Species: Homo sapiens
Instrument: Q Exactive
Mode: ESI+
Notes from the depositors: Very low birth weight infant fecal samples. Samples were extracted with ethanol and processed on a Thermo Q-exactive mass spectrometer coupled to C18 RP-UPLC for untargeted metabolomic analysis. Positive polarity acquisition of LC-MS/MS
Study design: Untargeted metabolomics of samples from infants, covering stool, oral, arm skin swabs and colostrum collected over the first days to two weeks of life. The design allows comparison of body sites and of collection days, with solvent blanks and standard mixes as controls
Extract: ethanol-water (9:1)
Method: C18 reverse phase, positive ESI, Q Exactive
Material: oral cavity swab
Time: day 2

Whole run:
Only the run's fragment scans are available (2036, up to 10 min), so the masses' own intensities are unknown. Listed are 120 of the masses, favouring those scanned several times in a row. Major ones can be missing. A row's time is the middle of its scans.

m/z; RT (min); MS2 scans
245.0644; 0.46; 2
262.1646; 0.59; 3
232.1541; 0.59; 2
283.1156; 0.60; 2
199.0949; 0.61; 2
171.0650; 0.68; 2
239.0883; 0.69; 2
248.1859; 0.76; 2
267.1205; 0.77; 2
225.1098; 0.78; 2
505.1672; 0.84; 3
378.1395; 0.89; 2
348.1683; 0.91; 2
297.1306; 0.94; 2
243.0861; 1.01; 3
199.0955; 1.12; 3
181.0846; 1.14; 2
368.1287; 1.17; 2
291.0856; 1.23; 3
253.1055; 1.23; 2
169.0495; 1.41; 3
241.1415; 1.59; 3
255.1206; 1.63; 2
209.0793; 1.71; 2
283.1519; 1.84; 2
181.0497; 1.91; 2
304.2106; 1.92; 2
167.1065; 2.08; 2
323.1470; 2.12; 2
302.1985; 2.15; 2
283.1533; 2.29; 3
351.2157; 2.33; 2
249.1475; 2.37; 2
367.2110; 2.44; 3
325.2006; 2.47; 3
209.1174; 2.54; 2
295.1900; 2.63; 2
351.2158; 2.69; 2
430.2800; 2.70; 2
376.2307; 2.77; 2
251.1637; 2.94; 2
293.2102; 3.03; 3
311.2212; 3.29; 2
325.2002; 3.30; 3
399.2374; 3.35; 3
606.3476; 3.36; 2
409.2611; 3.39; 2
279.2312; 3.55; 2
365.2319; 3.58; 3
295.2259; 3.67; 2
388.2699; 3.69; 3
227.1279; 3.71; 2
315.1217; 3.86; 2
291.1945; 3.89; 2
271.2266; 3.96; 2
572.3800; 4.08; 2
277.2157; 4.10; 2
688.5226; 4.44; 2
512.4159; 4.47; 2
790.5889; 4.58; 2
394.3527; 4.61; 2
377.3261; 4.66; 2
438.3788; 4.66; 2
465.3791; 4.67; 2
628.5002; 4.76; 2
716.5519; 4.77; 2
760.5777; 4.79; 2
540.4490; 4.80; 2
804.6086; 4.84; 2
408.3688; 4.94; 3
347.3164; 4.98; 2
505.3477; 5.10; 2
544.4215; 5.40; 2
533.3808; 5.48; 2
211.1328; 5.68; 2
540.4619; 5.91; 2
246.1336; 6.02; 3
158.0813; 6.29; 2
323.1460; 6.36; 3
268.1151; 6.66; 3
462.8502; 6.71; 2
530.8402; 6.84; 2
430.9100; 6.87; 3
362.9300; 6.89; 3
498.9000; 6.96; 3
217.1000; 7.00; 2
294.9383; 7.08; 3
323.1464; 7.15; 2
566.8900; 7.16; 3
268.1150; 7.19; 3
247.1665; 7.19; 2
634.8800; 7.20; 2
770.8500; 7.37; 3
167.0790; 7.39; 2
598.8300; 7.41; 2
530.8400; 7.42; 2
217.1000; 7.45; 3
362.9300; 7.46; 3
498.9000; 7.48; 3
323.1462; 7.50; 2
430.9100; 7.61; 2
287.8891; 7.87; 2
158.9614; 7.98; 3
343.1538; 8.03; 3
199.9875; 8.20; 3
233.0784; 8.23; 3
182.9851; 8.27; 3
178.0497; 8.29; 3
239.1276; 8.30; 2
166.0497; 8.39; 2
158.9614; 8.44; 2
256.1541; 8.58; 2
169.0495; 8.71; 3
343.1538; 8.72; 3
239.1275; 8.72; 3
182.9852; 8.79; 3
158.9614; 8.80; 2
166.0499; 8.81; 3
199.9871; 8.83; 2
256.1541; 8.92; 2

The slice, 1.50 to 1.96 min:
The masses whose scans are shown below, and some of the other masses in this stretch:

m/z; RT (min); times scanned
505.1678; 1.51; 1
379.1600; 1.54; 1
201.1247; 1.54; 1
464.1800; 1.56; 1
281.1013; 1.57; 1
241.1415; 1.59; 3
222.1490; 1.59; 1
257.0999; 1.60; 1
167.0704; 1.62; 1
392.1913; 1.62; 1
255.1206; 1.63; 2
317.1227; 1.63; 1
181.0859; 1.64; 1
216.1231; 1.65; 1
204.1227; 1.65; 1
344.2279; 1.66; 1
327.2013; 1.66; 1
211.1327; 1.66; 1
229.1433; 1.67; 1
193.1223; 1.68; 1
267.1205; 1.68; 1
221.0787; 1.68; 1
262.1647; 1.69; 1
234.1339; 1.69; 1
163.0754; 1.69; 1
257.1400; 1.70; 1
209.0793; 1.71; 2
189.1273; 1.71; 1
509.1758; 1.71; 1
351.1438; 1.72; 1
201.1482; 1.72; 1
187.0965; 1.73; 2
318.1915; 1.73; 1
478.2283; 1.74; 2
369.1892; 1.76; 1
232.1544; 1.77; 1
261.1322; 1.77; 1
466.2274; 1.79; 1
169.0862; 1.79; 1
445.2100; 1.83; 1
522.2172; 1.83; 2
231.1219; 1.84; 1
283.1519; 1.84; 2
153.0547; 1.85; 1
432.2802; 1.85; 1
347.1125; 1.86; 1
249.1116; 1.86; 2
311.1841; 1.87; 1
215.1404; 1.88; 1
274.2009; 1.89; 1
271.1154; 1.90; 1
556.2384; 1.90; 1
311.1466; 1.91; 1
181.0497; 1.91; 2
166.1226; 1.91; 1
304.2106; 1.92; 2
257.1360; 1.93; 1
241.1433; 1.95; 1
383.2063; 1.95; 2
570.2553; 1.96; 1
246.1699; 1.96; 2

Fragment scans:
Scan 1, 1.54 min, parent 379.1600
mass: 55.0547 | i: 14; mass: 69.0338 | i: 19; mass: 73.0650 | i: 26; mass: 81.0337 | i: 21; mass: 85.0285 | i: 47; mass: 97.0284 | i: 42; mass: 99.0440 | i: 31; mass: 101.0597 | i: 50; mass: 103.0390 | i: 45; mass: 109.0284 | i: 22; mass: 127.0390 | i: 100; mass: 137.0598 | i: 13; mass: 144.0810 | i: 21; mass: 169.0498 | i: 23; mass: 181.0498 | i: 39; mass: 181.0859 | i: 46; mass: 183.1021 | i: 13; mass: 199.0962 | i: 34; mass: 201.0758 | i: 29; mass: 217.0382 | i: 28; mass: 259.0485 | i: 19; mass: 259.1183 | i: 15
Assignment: Neutral losses: C6H12O6 to 199.0962, C12H20O10 to 55.0547. By mass alone: 144.0810 C10H10N+, 103.0390 C4H7O3+, 85.0285 C4H5O2+, 69.0338 C4H5O+, 55.0547 C4H7+. Ranked ion formulas (unconfirmed): C17H23N4O6+ 0.12.

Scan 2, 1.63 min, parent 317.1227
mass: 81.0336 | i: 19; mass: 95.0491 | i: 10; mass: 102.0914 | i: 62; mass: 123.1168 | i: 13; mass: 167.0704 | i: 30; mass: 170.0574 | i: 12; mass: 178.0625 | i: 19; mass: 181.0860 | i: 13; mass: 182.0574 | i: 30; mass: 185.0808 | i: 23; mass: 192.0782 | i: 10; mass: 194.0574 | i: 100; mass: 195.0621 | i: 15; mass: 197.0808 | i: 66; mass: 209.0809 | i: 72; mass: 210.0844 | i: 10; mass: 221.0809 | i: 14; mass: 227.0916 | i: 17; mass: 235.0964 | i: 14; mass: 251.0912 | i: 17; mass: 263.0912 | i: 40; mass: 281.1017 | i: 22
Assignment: C14H21O8+; most likely C14H20O8 as [M+H]+. No structure assigned. Estimated probability 0.93.
Assigned peaks:
  81.0336 = C5H5O+
  95.0491 = C6H7O+
  123.1168 = C9H15+ (C5H6O8 lost)
  167.0704 = C9H11O3+ (C5H10O5 lost)
  170.0574 = C8H10O4+•
  178.0625 = C10H10O3+•
  181.0860 = C10H13O3+ (C4H8O5 lost)
  182.0574 = C9H10O4+•
  185.0808 = C9H13O4+ (C5H8O4 lost)
  194.0574 = C10H10O4+•
  197.0808 = C10H13O4+ (C4H8O4 lost)
  209.0809 = C11H13O4+ (C3H8O4 lost)
  221.0809 = C12H13O4+
  227.0916 = C11H15O5+ (C3H6O3 lost)
  235.0964 = C13H15O4+
  251.0912 = C13H15O5+
  263.0912 = C14H15O5+ (3 H2O lost)
  281.1017 = C14H17O6+ (2 H2O lost)

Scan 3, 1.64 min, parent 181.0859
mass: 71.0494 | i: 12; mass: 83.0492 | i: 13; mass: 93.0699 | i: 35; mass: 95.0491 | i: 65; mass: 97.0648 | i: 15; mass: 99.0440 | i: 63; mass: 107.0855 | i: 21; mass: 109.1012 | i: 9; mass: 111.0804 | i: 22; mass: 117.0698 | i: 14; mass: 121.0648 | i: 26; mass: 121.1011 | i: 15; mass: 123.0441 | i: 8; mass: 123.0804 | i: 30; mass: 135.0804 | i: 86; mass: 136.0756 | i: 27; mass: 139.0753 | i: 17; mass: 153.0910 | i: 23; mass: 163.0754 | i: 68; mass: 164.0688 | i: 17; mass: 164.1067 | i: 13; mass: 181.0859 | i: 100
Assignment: Composition C10H13O3+; not identified further. Estimated probability 1.00.
Assigned peaks:
  71.0494 = C4H7O+ (C6H6O2 lost)
  83.0492 = C5H7O+ (C5H6O2 lost)
  93.0699 = C7H9+ (C3H4O3 lost)
  95.0491 = C6H7O+ (C4H6O2 lost)
  97.0648 = C6H9O+ (C4H4O2 lost)
  99.0440 = C5H7O2+ (C5H6O lost)
  107.0855 = C8H11+ (C2H2O3 lost)
  109.1012 = C8H13+ (C2O3 lost)
  111.0804 = C7H11O+ (C3H2O2 lost)
  117.0698 = C9H9+ (CH2O2 + H2O lost)
  121.0648 = C8H9O+ (C2H4O2 lost)
  123.0441 = C7H7O2+ (C3H6O lost)
  139.0753 = C8H11O2+ (C2H2O lost)
  153.0910 = C9H13O2+ (CO lost)
  163.0754 = C10H11O2+ (H2O lost)
  181.0859 = precursor

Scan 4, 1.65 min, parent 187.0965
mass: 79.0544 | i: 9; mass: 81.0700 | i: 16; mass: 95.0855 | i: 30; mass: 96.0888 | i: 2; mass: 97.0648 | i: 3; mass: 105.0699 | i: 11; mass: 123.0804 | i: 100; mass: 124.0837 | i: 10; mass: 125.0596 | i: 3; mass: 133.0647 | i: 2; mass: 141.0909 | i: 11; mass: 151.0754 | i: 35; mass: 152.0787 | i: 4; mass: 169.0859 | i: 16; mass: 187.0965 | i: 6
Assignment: Composition C9H15O4+; not identified further. Estimated probability 1.00.
Assigned peaks:
  79.0544 = C6H7+ (C3H8O4 lost)
  81.0700 = C6H9+ (C3H6O4 lost)
  95.0855 = C7H11+ (C2H4O4 lost)
  105.0699 = C8H9+
  141.0909 = C8H13O2+ (CH2O2 lost)
  151.0754 = C9H11O2+ (2 H2O lost)
  169.0859 = C9H13O3+ (H2O lost)
  187.0965 = precursor

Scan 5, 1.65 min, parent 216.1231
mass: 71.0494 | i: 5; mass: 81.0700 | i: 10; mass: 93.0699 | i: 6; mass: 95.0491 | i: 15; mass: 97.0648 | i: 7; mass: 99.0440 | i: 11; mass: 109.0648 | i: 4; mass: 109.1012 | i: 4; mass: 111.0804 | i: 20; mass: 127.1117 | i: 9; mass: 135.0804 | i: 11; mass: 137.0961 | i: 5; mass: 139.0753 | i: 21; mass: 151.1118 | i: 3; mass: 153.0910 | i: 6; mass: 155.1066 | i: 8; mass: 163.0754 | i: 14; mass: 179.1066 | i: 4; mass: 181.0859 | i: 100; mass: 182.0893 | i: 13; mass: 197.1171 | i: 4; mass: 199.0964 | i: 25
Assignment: Composition C10H18NO4+; not identified further. May be an in-source fragment. Estimated probability 1.00.
Assigned peaks:
  71.0494 = C4H7O+ (C6H11NO3 lost)
  81.0700 = C6H9+ (C4H9NO4 lost)
  93.0699 = C7H9+ (C3H9NO4 lost)
  95.0491 = C6H7O+ (C4H11NO3 lost)
  97.0648 = C6H9O+ (C4H9NO3 lost)
  99.0440 = C5H7O2+ (C5H11NO2 lost)
  109.1012 = C8H13+ (C2H5NO4 lost)
  111.0804 = C7H11O+ (C3H7NO3 lost)
  127.1117 = C8H15O+ (C2H3NO3 lost)
  137.0961 = C9H13O+ (CH5NO3 lost)
  139.0753 = C8H11O2+ (C2H7NO2 lost)
  153.0910 = C9H13O2+ (CH5NO2 lost)
  155.1066 = C9H15O2+ (CH3NO2 lost)
  163.0754 = C10H11O2+ (2 H2O + NH3 lost)
  181.0859 = C10H13O3+ (H2O + NH3 lost)
  199.0964 = C10H15O4+ (NH3 lost)

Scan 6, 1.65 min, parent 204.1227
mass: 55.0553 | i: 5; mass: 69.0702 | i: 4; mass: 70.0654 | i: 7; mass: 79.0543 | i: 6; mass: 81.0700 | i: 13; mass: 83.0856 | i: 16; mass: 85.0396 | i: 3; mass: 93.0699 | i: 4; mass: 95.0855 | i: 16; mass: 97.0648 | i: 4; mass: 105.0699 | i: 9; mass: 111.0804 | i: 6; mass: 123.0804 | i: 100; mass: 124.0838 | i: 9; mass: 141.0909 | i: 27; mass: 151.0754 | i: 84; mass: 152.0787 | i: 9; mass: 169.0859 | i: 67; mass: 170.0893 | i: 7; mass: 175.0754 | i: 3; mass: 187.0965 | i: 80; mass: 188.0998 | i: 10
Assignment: Composition C9H18NO4+; not identified further. Estimated probability 1.00.
Assigned peaks:
  55.0553 = C4H7+ (C5H11NO4 lost)
  79.0543 = C6H7+
  81.0700 = C6H9+ (C3H9NO4 lost)
  83.0856 = C6H11+ (C3H7NO4 lost)
  93.0699 = C7H9+
  95.0855 = C7H11+ (C2H7NO4 lost)
  97.0648 = C6H9O+ (C3H9NO3 lost)
  105.0699 = C8H9+
  111.0804 = C7H11O+ (C2H7NO3 lost)
  141.0909 = C8H13O2+ (CH5NO2 lost)
  151.0754 = C9H11O2+ (2 H2O + NH3 lost)
  169.0859 = C9H13O3+ (H2O + NH3 lost)
  187.0965 = C9H15O4+ (NH3 lost)

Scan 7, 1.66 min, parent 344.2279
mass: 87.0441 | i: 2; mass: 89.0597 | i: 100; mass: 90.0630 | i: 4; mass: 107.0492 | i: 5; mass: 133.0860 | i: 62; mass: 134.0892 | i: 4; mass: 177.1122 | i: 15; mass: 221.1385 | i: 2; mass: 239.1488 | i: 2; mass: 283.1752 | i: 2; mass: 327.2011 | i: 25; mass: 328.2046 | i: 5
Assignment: Best structure, with high confidence: heptaethylene glycol, OCCOCCOCCOCCOCCOCCOCCO (C14H30O8, [M+NH4]+). Estimated probability 0.96.
Chance of each structure for C14H30O8 [M+NH4]+:
  heptaethylene glycol, OCCOCCOCCOCCOCCOCCOCCO: 0.96
  something else: 0.04
Assigned peaks:
  89.0597 = C4H9O2+ (*CCOCCO)
  107.0492 = C7H7O+
  177.1122 = C8H17O4+ (*CCOCCOCCOCCO)
  327.2011 = C14H31O8+ (NH3 lost)

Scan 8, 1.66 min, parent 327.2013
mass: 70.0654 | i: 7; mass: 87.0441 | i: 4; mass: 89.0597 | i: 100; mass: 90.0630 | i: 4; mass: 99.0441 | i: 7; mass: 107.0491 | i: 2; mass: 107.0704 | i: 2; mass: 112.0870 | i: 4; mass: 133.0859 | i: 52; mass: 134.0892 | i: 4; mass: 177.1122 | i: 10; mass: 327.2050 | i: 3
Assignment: Elutes with scan 7, and the two masses fit one molecule, C14H30O8, as [M+NH4]+ there and [M+H]+ here. Best structure, with high confidence: heptaethylene glycol, OCCOCCOCCOCCOCCOCCOCCO (C14H30O8, [M+H]+). Estimated probability 0.99.
Chance of each structure for C14H30O8 [M+H]+:
  heptaethylene glycol, OCCOCCOCCOCCOCCOCCOCCO: 0.99
  something else: 0.01
Assigned peaks:
  89.0597 = C4H9O2+ (*CCOCCO)
  99.0441 = C5H7O2+
  177.1122 = C8H17O4+ (*CCOCCOCCOCCO)
  327.2050 = precursor

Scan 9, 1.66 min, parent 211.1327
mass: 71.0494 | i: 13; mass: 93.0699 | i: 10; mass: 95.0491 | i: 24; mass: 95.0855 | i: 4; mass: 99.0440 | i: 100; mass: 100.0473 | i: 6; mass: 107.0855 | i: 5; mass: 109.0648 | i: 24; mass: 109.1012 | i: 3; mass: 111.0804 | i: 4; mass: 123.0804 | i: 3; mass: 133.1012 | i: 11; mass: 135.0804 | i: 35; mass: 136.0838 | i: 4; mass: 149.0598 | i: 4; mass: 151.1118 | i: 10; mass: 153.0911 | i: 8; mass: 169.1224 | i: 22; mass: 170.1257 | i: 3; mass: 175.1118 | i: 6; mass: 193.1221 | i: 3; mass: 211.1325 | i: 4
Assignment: Composition C12H19O3+; not identified further. Estimated probability 1.00.
Assigned peaks:
  71.0494 = C4H7O+ (C8H12O2 lost)
  93.0699 = C7H9+ (C5H10O3 lost)
  95.0491 = C6H7O+ (C6H12O2 lost)
  95.0855 = C7H11+ (C5H8O3 lost)
  99.0440 = C5H7O2+ (C7H12O lost)
  107.0855 = C8H11+ (C4H8O3 lost)
  109.0648 = C7H9O+ (C5H10O2 lost)
  151.1118 = C10H15O+ (C2H4O2 lost)
  153.0911 = C9H13O2+ (C3H6O lost)
  169.1224 = C10H17O2+ (C2H2O lost)
  175.1118 = C12H15O+ (2 H2O lost)
  211.1325 = precursor

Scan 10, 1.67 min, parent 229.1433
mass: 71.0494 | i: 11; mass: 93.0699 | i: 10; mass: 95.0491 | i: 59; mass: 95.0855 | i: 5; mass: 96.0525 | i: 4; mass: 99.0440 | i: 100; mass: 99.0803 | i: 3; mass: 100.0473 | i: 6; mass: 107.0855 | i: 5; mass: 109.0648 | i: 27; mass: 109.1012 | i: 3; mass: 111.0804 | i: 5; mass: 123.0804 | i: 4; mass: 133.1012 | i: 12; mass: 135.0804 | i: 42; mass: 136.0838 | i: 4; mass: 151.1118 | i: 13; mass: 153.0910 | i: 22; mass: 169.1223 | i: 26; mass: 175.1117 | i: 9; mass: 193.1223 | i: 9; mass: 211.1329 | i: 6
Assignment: C12H21O4+; most likely C12H20O4 as [M+H]+. No structure assigned. Estimated probability 0.96.
Assigned peaks:
  71.0494 = C4H7O+ (C8H14O3 lost)
  93.0699 = C7H9+ (C5H12O4 lost)
  95.0491 = C6H7O+ (C6H14O3 lost)
  95.0855 = C7H11+ (C5H10O4 lost)
  99.0440 = C5H7O2+ (C7H14O2 lost)
  107.0855 = C8H11+ (C4H10O4 lost)
  109.0648 = C7H9O+ (C5H12O3 lost)
  111.0804 = C7H11O+ (C5H10O3 lost)
  151.1118 = C10H15O+ (C2H6O3 lost)
  153.0910 = C9H13O2+ (C3H8O2 lost)
  169.1223 = C10H17O2+ (C2H4O2 lost)
  175.1117 = C12H15O+ (3 H2O lost)
  193.1223 = C12H17O2+ (2 H2O lost)
  211.1329 = C12H19O3+ (H2O lost)

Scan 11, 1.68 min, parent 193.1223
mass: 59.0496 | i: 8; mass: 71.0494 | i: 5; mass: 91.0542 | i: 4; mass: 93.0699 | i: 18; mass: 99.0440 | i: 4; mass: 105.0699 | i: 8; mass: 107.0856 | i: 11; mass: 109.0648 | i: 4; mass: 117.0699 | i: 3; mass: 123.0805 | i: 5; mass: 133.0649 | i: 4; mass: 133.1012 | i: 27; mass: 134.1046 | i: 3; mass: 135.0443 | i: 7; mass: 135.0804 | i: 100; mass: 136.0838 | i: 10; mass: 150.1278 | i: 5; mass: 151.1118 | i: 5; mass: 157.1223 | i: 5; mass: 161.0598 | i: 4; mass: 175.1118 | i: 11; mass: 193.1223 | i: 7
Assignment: Comes out with scan 10, and together they fit one molecule, C12H20O4, as [M+H]+ there and [M+H-2H2O]+ here. That would make the ion C12H17O2+.
Assigned peaks:
  59.0496 = C3H7O+ (C9H10O lost)
  71.0494 = C4H7O+ (C8H10O lost)
  93.0699 = C7H9+ (C5H8O2 lost)
  105.0699 = C8H9+ (C4H8O2 lost)
  107.0856 = C8H11+ (C4H6O2 lost)
  109.0648 = C7H9O+ (C5H8O lost)
  135.0443 = C8H7O2+ (C4H10 lost)
  151.1118 = C10H15O+ (C2H2O lost)
  175.1118 = C12H15O+ (H2O lost)
  193.1223 = precursor

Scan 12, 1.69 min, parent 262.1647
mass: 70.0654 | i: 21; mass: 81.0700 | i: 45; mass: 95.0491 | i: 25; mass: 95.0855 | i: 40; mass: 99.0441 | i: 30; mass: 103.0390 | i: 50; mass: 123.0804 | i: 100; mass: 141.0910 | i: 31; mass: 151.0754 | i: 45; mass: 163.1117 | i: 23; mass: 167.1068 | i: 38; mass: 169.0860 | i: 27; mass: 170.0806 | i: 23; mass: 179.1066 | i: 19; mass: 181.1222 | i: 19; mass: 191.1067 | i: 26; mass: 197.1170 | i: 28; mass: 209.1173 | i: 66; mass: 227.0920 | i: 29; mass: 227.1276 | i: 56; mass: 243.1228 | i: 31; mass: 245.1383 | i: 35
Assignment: Composition C12H24NO5+; not identified further. Estimated probability 1.00.
Assigned peaks:
  81.0700 = C6H9+ (C6H15NO5 lost)
  95.0491 = C6H7O+
  95.0855 = C7H11+ (C5H13NO5 lost)
  99.0441 = C5H7O2+ (C7H17NO3 lost)
  103.0390 = C4H7O3+ (C8H17NO2 lost)
  141.0910 = C8H13O2+ (C4H11NO3 lost)
  151.0754 = C9H11O2+
  163.1117 = C11H15O+
  167.1068 = C10H15O2+
  169.0860 = C9H13O3+
  179.1066 = C11H15O2+
  181.1222 = C11H17O2+
  191.1067 = C12H15O2+
  197.1170 = C11H17O3+
  209.1173 = C12H17O3+ (2 H2O + NH3 lost)
  227.1276 = C12H19O4+ (H2O + NH3 lost)
  245.1383 = C12H21O5+ (NH3 lost)

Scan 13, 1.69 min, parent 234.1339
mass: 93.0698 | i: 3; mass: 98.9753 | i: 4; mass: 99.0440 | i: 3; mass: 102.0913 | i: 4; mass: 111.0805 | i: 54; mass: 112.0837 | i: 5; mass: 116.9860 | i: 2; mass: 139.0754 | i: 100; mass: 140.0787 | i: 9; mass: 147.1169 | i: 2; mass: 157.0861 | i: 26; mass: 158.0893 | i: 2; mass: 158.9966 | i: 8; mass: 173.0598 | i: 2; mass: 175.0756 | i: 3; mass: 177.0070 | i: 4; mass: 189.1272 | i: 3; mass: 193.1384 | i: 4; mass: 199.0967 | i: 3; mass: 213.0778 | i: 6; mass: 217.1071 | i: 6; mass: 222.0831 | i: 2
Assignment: C10H20NO5+; most likely C10H16O5 as [M+NH4]+. No structure assigned. Estimated probability 0.97.
Assigned peaks:
  111.0805 = C7H11O+ (C3H9NO4 lost)
  139.0754 = C8H11O2+
  157.0861 = C8H13O3+ (C2H7NO2 lost)
  217.1071 = C10H17O5+ (NH3 lost)

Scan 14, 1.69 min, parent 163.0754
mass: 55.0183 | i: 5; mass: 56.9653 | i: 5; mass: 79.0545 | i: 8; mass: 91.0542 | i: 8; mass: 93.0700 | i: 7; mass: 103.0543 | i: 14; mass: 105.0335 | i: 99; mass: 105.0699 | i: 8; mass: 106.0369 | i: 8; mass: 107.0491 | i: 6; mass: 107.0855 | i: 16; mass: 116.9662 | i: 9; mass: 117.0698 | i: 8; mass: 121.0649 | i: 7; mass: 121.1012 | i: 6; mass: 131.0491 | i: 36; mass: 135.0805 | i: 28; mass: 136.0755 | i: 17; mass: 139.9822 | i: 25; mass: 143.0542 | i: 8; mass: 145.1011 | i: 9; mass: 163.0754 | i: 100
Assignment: C10H11O2+; most likely C10H10O2 as [M+H]+. No structure assigned. Estimated probability 0.90.
Chance of each structure for C10H10O2 [M+H]+:
  Benzoylacetone, CC(=O)CC(=O)c1ccccc1: 0.25
  6-methyl-4,5-dihydroindene-1,3-dione, CC1=CC2=C(CC1)C(=O)CC2=O: 0.14
  2-methyl-3a,4-dihydroindene-1,3-dione, CC1C(=O)C2=CC=CCC2C1=O: 0.08
  Allyl benzoate, C=CCOC(=O)c1ccccc1: 0.08
  something else: 0.45
Assigned peaks:
  55.0183 = C3H3O+ (C7H8O lost)
  79.0545 = C6H7+ (C4H4O2 lost)
  91.0542 = C7H7+ (C3H4O2 lost)
  93.0700 = C7H9+ (C3H2O2 lost)
  103.0543 = C8H7+ (C2H4O2 lost)
  105.0335 = C7H5O+ (C3H6O lost)
  105.0699 = C8H9+ (C2H2O2 lost)
  107.0491 = C7H7O+ (C3H4O lost)
  107.0855 = C8H11+ (C2O2 lost)
  117.0698 = C9H9+ (CH2O2 lost)
  121.0649 = C8H9O+ (C2H2O lost)
  131.0491 = C9H7O+ (CH4O lost)
  163.0754 = precursor

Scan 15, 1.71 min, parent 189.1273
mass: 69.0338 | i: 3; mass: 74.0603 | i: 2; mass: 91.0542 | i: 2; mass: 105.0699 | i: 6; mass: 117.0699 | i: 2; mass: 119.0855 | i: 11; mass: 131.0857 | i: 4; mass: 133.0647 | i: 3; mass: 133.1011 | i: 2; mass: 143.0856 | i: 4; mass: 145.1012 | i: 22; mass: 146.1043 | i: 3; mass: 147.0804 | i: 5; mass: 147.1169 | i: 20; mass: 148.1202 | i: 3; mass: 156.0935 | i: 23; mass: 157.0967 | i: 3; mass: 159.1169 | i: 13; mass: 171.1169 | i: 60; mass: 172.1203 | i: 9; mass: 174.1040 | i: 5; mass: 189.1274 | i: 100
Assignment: Composition C13H17O+; not identified further. Estimated probability 1.00.
Assigned peaks:
  69.0338 = C4H5O+ (C9H12 lost)
  105.0699 = C8H9+ (C5H8O lost)
  119.0855 = C9H11+ (C4H6O lost)
  131.0857 = C10H11+ (C3H6O lost)
  133.0647 = C9H9O+ (C4H8 lost)
  143.0856 = C11H11+ (C2H6O lost)
  145.1012 = C11H13+ (C2H4O lost)
  147.0804 = C10H11O+ (C3H6 lost)
  147.1169 = C11H15+ (C2H2O lost)
  156.0935 = C12H12+•
  159.1169 = C12H15+ (CH2O lost)
  171.1169 = C13H15+ (H2O lost)
  189.1274 = precursor

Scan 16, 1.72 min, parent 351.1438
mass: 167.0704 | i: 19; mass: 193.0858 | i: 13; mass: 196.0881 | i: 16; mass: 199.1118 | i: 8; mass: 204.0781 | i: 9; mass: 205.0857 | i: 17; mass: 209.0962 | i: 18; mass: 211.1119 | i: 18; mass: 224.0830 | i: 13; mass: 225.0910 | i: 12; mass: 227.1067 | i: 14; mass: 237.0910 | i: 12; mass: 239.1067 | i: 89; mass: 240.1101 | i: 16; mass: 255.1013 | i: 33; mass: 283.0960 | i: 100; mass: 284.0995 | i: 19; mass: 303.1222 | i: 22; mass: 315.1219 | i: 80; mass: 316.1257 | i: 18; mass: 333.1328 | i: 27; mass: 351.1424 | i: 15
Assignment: Formula only (level 4): ion C18H23O7+; adduct uncertain.
Assigned peaks:
  167.0704 = C9H11O3+ (C9H12O4 lost)
  193.0858 = C11H13O3+ (C7H10O4 lost)
  196.0881 = C14H12O+•
  199.1118 = C14H15O+ (C4H8O6 lost)
  205.0857 = C12H13O3+ (C6H10O4 lost)
  209.0962 = C15H13O+
  211.1119 = C15H15O+ (C3H8O6 lost)
  224.0830 = C15H12O2+•
  225.0910 = C15H13O2+
  227.1067 = C15H15O2+ (C3H8O5 lost)
  237.0910 = C16H13O2+
  239.1067 = C16H15O2+
  255.1013 = C16H15O3+
  283.0960 = C17H15O4+
  303.1222 = C17H19O5+ (CH4O2 lost)
  315.1219 = C18H19O5+ (2 H2O lost)
  333.1328 = C18H21O6+ (H2O lost)
  351.1424 = precursor

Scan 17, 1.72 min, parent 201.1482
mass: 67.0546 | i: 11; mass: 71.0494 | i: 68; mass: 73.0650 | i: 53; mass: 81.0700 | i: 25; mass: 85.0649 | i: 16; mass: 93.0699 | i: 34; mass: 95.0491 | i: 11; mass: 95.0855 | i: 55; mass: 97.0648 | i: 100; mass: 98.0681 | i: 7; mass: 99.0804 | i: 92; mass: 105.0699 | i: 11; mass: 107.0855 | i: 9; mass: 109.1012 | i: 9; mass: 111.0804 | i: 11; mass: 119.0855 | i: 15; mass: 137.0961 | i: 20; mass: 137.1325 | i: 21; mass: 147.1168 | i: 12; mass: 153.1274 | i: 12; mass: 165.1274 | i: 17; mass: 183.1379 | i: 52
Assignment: C11H21O3+; most likely C11H20O3 as [M+H]+. No structure assigned. Estimated probability 0.87.
Assigned peaks:
  67.0546 = C5H7+ (C6H14O3 lost)
  71.0494 = C4H7O+ (C7H14O2 lost)
  73.0650 = C4H9O+ (C7H12O2 lost)
  81.0700 = C6H9+ (C5H12O3 lost)
  85.0649 = C5H9O+ (C6H12O2 lost)
  93.0699 = C7H9+
  95.0491 = C6H7O+
  95.0855 = C7H11+ (C4H10O3 lost)
  97.0648 = C6H9O+ (C5H12O2 lost)
  99.0804 = C6H11O+ (C5H10O2 lost)
  105.0699 = C8H9+
  107.0855 = C8H11+
  109.1012 = C8H13+ (C3H8O3 lost)
  111.0804 = C7H11O+ (C4H10O2 lost)
  119.0855 = C9H11+
  137.0961 = C9H13O+
  137.1325 = C10H17+ (CH2O2 + H2O lost)
  147.1168 = C11H15+ (3 H2O lost)
  153.1274 = C10H17O+ (CH4O2 lost)
  165.1274 = C11H17O+ (2 H2O lost)
  183.1379 = C11H19O2+ (H2O lost)

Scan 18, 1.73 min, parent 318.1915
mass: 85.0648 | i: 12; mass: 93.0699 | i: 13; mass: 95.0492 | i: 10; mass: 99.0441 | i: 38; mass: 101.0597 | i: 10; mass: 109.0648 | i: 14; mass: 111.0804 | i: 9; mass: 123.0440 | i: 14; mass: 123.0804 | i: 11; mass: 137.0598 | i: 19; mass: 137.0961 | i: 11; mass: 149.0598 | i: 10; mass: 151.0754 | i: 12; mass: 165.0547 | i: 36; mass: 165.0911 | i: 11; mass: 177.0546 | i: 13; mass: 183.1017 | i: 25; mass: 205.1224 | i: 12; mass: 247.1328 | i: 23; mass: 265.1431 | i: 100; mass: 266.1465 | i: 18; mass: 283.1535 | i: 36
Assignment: C15H28NO6+; most likely C15H24O6 as [M+NH4]+. No structure assigned. Estimated probability 0.95.
Assigned peaks:
  85.0648 = C5H9O+
  93.0699 = C7H9+
  95.0492 = C6H7O+
  99.0441 = C5H7O2+
  101.0597 = C5H9O2+
  109.0648 = C7H9O+
  111.0804 = C7H11O+
  123.0440 = C7H7O2+
  137.0598 = C8H9O2+
  137.0961 = C9H13O+ (C6H15NO5 lost)
  149.0598 = C9H9O2+
  151.0754 = C9H11O2+
  165.0547 = C9H9O3+
  165.0911 = C10H13O2+
  183.1017 = C10H15O3+ (C5H13NO3 lost)
  205.1224 = C13H17O2+
  247.1328 = C15H19O3+
  265.1431 = C15H21O4+ (2 H2O + NH3 lost)
  283.1535 = C15H23O5+ (H2O + NH3 lost)

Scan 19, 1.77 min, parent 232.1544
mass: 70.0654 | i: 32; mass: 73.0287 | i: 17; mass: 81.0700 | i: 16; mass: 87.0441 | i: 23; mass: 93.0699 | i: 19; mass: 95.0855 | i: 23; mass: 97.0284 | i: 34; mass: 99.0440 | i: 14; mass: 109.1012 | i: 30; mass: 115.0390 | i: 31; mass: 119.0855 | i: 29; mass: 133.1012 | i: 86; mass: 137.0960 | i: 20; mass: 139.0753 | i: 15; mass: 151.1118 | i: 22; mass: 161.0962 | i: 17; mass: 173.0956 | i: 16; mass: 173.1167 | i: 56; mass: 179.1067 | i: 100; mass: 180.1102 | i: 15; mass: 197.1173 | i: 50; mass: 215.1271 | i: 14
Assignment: Composition C11H22NO4+; not identified further. Estimated probability 1.00.
Assigned peaks:
  73.0287 = C3H5O2+ (C8H17NO2 lost)
  81.0700 = C6H9+ (C5H13NO4 lost)
  87.0441 = C4H7O2+ (C7H15NO2 lost)
  93.0699 = C7H9+
  95.0855 = C7H11+ (C4H11NO4 lost)
  97.0284 = C5H5O2+
  99.0440 = C5H7O2+ (C6H15NO2 lost)
  109.1012 = C8H13+ (C3H9NO4 lost)
  115.0390 = C5H7O3+ (C6H15NO lost)
  119.0855 = C9H11+
  137.0960 = C9H13O+
  139.0753 = C8H11O2+
  151.1118 = C10H15O+
  161.0962 = C11H13O+
  173.1167 = C9H17O3+ (C2H5NO lost)
  179.1067 = C11H15O2+ (2 H2O + NH3 lost)
  197.1173 = C11H17O3+ (H2O + NH3 lost)
  215.1271 = C11H19O4+ (NH3 lost)

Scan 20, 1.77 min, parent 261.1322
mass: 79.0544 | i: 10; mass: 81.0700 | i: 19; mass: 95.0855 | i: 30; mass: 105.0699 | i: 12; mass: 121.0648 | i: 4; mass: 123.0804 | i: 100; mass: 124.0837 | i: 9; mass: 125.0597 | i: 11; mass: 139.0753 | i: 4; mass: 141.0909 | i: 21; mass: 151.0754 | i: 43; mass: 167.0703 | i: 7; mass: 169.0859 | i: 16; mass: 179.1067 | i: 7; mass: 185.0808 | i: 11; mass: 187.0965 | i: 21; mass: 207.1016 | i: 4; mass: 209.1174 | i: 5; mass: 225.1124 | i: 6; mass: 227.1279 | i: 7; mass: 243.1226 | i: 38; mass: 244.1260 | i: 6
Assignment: C12H21O6+; most likely C12H20O6 as [M+H]+. No structure assigned. Estimated probability 0.81.
Assigned peaks:
  79.0544 = C6H7+ (C6H14O6 lost)
  81.0700 = C6H9+ (C6H12O6 lost)
  95.0855 = C7H11+ (C5H10O6 lost)
  105.0699 = C8H9+
  121.0648 = C8H9O+
  125.0597 = C7H9O2+ (C5H12O4 lost)
  139.0753 = C8H11O2+ (C4H10O4 lost)
  141.0909 = C8H13O2+ (C4H8O4 lost)
  151.0754 = C9H11O2+
  167.0703 = C9H11O3+
  169.0859 = C9H13O3+ (C3H8O3 lost)
  179.1067 = C11H15O2+
  185.0808 = C9H13O4+ (C3H8O2 lost)
  187.0965 = C9H15O4+ (C3H6O2 lost)
  207.1016 = C12H15O3+ (3 H2O lost)
  225.1124 = C12H17O4+ (2 H2O lost)
  243.1226 = C12H19O5+ (H2O lost)

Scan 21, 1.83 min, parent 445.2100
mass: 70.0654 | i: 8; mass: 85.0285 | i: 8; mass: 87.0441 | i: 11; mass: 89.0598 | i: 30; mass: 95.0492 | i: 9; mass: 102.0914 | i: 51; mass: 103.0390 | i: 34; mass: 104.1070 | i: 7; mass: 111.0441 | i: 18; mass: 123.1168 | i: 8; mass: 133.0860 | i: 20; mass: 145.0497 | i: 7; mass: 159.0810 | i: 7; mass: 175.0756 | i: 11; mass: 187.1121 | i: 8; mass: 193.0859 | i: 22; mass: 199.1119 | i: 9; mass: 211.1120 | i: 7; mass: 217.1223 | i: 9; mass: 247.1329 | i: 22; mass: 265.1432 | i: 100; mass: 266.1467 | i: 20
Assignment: Tentatively dihydrophaseic acid 4-O-glucoside, CC(C=CC1(O)C2(C)COC1(C)CC(OC1OC(CO)C(O)C(O)C1O)C2)=CC(=O)O or a related isomer (C21H32O10, [M+H]+). Estimated probability 0.56.
Chance of each structure for C21H32O10 [M+H]+:
  dihydrophaseic acid 4-O-glucoside, CC(C=CC1(O)C2(C)COC1(C)CC(OC1OC(CO)C(O)C(O)C1O)C2)=CC(=O)O: 0.26
  something else: 0.74
Assigned peaks:
  85.0285 = C4H5O2+
  87.0441 = C4H7O2+
  89.0598 = C4H9O2+
  95.0492 = C6H7O+
  103.0390 = C4H7O3+
  111.0441 = C6H7O2+
  123.1168 = C9H15+
  145.0497 = C6H9O4+
  159.0810 = C11H11O+
  175.0756 = C11H11O2+
  187.1121 = C13H15O+
  193.0859 = C11H13O3+
  199.1119 = C14H15O+
  211.1120 = C15H15O+
  217.1223 = C14H17O2+
  247.1329 = C15H19O3+ (C6H14O7 lost)
  265.1432 = C15H21O4+ (C6H12O6 lost)

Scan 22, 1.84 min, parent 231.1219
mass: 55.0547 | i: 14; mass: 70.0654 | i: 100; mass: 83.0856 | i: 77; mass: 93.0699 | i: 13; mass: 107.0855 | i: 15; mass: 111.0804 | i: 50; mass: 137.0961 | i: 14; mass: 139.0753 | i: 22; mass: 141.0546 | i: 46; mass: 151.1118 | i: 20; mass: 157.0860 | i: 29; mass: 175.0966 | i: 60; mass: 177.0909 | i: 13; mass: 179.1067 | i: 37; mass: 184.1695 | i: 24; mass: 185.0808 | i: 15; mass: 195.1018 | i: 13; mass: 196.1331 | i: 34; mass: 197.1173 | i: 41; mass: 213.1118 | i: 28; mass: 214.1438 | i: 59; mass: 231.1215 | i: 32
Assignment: Neutral losses: H2O to 213.1118, 2 H2O to 195.1018, C2H6O to 185.0808, 3 H2O to 177.0909. By mass alone: 107.0855 C8H11+, 93.0699 C7H9+, 83.0856 C6H11+, 70.0654 C4H8N+, 55.0547 C4H7+. Possible markers: 70.0654 (proline immonium).

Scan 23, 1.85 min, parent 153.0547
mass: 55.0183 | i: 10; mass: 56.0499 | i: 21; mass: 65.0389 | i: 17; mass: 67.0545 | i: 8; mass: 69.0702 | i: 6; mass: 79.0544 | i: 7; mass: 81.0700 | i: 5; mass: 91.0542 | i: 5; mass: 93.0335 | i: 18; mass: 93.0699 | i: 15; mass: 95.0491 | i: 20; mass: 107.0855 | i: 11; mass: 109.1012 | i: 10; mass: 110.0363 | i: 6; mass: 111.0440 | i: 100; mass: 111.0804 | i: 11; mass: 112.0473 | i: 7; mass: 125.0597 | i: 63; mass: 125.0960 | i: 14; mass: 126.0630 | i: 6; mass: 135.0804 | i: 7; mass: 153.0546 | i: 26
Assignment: C8H9O3+; most likely C8H8O3 as [M+H]+. No structure assigned. Estimated probability 0.72.
Chance of each structure for C8H8O3 [M+H]+:
  Vanillin, COc1cc(C=O)ccc1O: 0.12
  something else: 0.88
Assigned peaks:
  55.0183 = C3H3O+ (C5H6O2 lost)
  65.0389 = C5H5+ (C3H4O3 lost)
  67.0545 = C5H7+ (C3H2O3 lost)
  69.0702 = C5H9+ (C3O3 lost)
  79.0544 = C6H7+ (C2H2O3 lost)
  81.0700 = C6H9+ (C2O3 lost)
  91.0542 = C7H7+ (CH2O3 lost)
  93.0335 = C6H5O+ (C2H4O2 lost)
  95.0491 = C6H7O+ (C2H2O2 lost)
  111.0440 = C6H7O2+ (C2H2O lost)
  125.0597 = C7H9O2+ (CO lost)
  153.0546 = precursor

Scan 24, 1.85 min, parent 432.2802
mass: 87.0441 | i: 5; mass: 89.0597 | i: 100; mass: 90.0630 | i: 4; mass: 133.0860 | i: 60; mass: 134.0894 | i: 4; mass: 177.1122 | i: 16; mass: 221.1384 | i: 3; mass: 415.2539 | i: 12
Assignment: Likely Nonaethylene glycol, OCCOCCOCCOCCOCCOCCOCCOCCOCCO (C18H38O10, [M+NH4]+). Estimated probability 0.88.
Chance of each structure for C18H38O10 [M+NH4]+:
  Nonaethylene glycol, OCCOCCOCCOCCOCCOCCOCCOCCOCCO: 0.88
  something else: 0.12
Assigned peaks:
  87.0441 = C4H7O2+
  89.0597 = C4H9O2+ (*CCOCCO)
  177.1122 = C8H17O4+ (*CCOCCOCCOCCO)
  415.2539 = C18H39O10+ (NH3 lost)

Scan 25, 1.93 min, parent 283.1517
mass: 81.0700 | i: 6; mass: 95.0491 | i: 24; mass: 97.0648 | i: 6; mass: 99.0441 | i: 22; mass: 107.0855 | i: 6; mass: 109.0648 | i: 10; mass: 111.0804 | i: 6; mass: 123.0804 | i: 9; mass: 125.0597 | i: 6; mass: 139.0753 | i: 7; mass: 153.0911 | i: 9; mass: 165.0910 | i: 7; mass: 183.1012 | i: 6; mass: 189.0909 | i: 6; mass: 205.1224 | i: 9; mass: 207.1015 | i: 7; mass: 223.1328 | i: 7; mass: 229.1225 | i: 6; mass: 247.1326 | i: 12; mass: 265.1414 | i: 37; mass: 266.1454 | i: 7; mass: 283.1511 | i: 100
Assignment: Neutral losses: H2O to 265.1414. By mass alone: 107.0855 C8H11+, 81.0700 C6H9+. Ranked ion formulas (unconfirmed): C13H24NaO5+ 0.12.

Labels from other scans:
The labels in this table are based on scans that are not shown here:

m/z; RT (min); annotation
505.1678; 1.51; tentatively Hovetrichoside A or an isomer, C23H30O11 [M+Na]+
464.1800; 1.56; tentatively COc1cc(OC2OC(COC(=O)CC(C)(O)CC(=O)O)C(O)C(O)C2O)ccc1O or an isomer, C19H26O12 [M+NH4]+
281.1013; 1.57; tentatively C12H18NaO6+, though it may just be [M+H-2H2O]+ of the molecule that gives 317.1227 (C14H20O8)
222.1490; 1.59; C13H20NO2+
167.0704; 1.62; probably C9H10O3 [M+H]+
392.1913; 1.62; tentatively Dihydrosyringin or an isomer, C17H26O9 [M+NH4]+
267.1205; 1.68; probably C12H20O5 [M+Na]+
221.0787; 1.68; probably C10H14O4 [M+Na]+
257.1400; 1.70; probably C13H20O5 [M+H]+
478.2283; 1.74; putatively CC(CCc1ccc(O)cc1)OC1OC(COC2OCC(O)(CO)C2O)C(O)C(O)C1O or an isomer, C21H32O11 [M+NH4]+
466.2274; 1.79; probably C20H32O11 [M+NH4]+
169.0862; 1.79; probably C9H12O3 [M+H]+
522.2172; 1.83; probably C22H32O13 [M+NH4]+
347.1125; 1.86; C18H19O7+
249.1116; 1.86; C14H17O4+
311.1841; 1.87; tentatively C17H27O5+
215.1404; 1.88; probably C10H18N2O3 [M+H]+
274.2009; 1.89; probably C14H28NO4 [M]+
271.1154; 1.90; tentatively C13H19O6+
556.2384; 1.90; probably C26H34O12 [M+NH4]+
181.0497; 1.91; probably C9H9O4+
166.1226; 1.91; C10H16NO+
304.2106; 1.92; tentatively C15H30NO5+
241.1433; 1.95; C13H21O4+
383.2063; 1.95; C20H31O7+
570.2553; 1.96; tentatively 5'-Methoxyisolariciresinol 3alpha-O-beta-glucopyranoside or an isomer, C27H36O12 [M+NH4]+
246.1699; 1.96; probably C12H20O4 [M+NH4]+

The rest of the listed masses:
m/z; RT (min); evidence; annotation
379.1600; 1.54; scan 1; unlabelled
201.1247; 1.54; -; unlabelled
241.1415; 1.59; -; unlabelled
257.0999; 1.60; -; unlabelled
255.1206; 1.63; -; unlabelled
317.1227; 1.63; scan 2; probably C14H20O8 [M+H]+
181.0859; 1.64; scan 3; C10H13O3+
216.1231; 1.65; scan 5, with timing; probably [M+NH4]+ of the molecule that gives 221.0787 (C10H14O4)
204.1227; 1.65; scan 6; C9H18NO4+
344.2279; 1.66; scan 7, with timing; probably [M+NH4]+ of the molecule that gives 327.2013 (heptaethylene glycol), usually a lab contaminant
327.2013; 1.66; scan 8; heptaethylene glycol, C14H30O8 [M+H]+, usually a lab contaminant
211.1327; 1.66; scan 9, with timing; probably [M+H-H2O]+ of the molecule that gives 229.1433 (C12H20O4)
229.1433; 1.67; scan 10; probably C12H20O4 [M+H]+
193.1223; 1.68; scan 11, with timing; probably [M+H-2H2O]+ of the molecule that gives 229.1433 (C12H20O4)
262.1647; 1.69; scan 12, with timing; probably [M+NH4]+ of the molecule that gives 267.1205 (C12H20O5)
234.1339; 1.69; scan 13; probably C10H16O5 [M+NH4]+
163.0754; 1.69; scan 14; probably C10H10O2 [M+H]+
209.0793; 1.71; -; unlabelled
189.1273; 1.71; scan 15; C13H17O+
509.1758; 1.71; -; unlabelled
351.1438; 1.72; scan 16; C18H23O7+
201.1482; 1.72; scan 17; probably C11H20O3 [M+H]+
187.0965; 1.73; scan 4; C9H15O4+
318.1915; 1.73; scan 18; probably C15H24O6 [M+NH4]+
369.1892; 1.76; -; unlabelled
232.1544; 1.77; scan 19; C11H22NO4+
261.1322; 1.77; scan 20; probably C12H20O6 [M+H]+
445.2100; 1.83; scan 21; tentatively dihydrophaseic acid 4-O-glucoside or an isomer, C21H32O10 [M+H]+
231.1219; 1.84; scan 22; unlabelled
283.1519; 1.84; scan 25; unlabelled
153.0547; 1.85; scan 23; probably C8H8O3 [M+H]+
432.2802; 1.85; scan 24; likely Nonaethylene glycol, C18H38O10 [M+NH4]+, usually a lab contaminant
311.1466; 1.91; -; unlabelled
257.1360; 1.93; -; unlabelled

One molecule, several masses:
- At 1.66 min, 2 masses probably come from one molecule, heptaethylene glycol (C14H30O8), usually a lab contaminant: 327.2013 [M+H]+ and 344.2279 [M+NH4]+.
- At 1.67 min, 3 masses probably come from one molecule, C12H20O4: 229.1433 [M+H]+, 211.1327 [M+H-H2O]+ and 193.1223 [M+H-2H2O]+.
- At 1.68 min, 2 masses probably come from one molecule, C12H20O5: 267.1205 [M+Na]+ and 262.1647 [M+NH4]+.
- At 1.68 min, 2 masses probably come from one molecule, C10H14O4: 221.0787 [M+Na]+ and 216.1231 [M+NH4]+.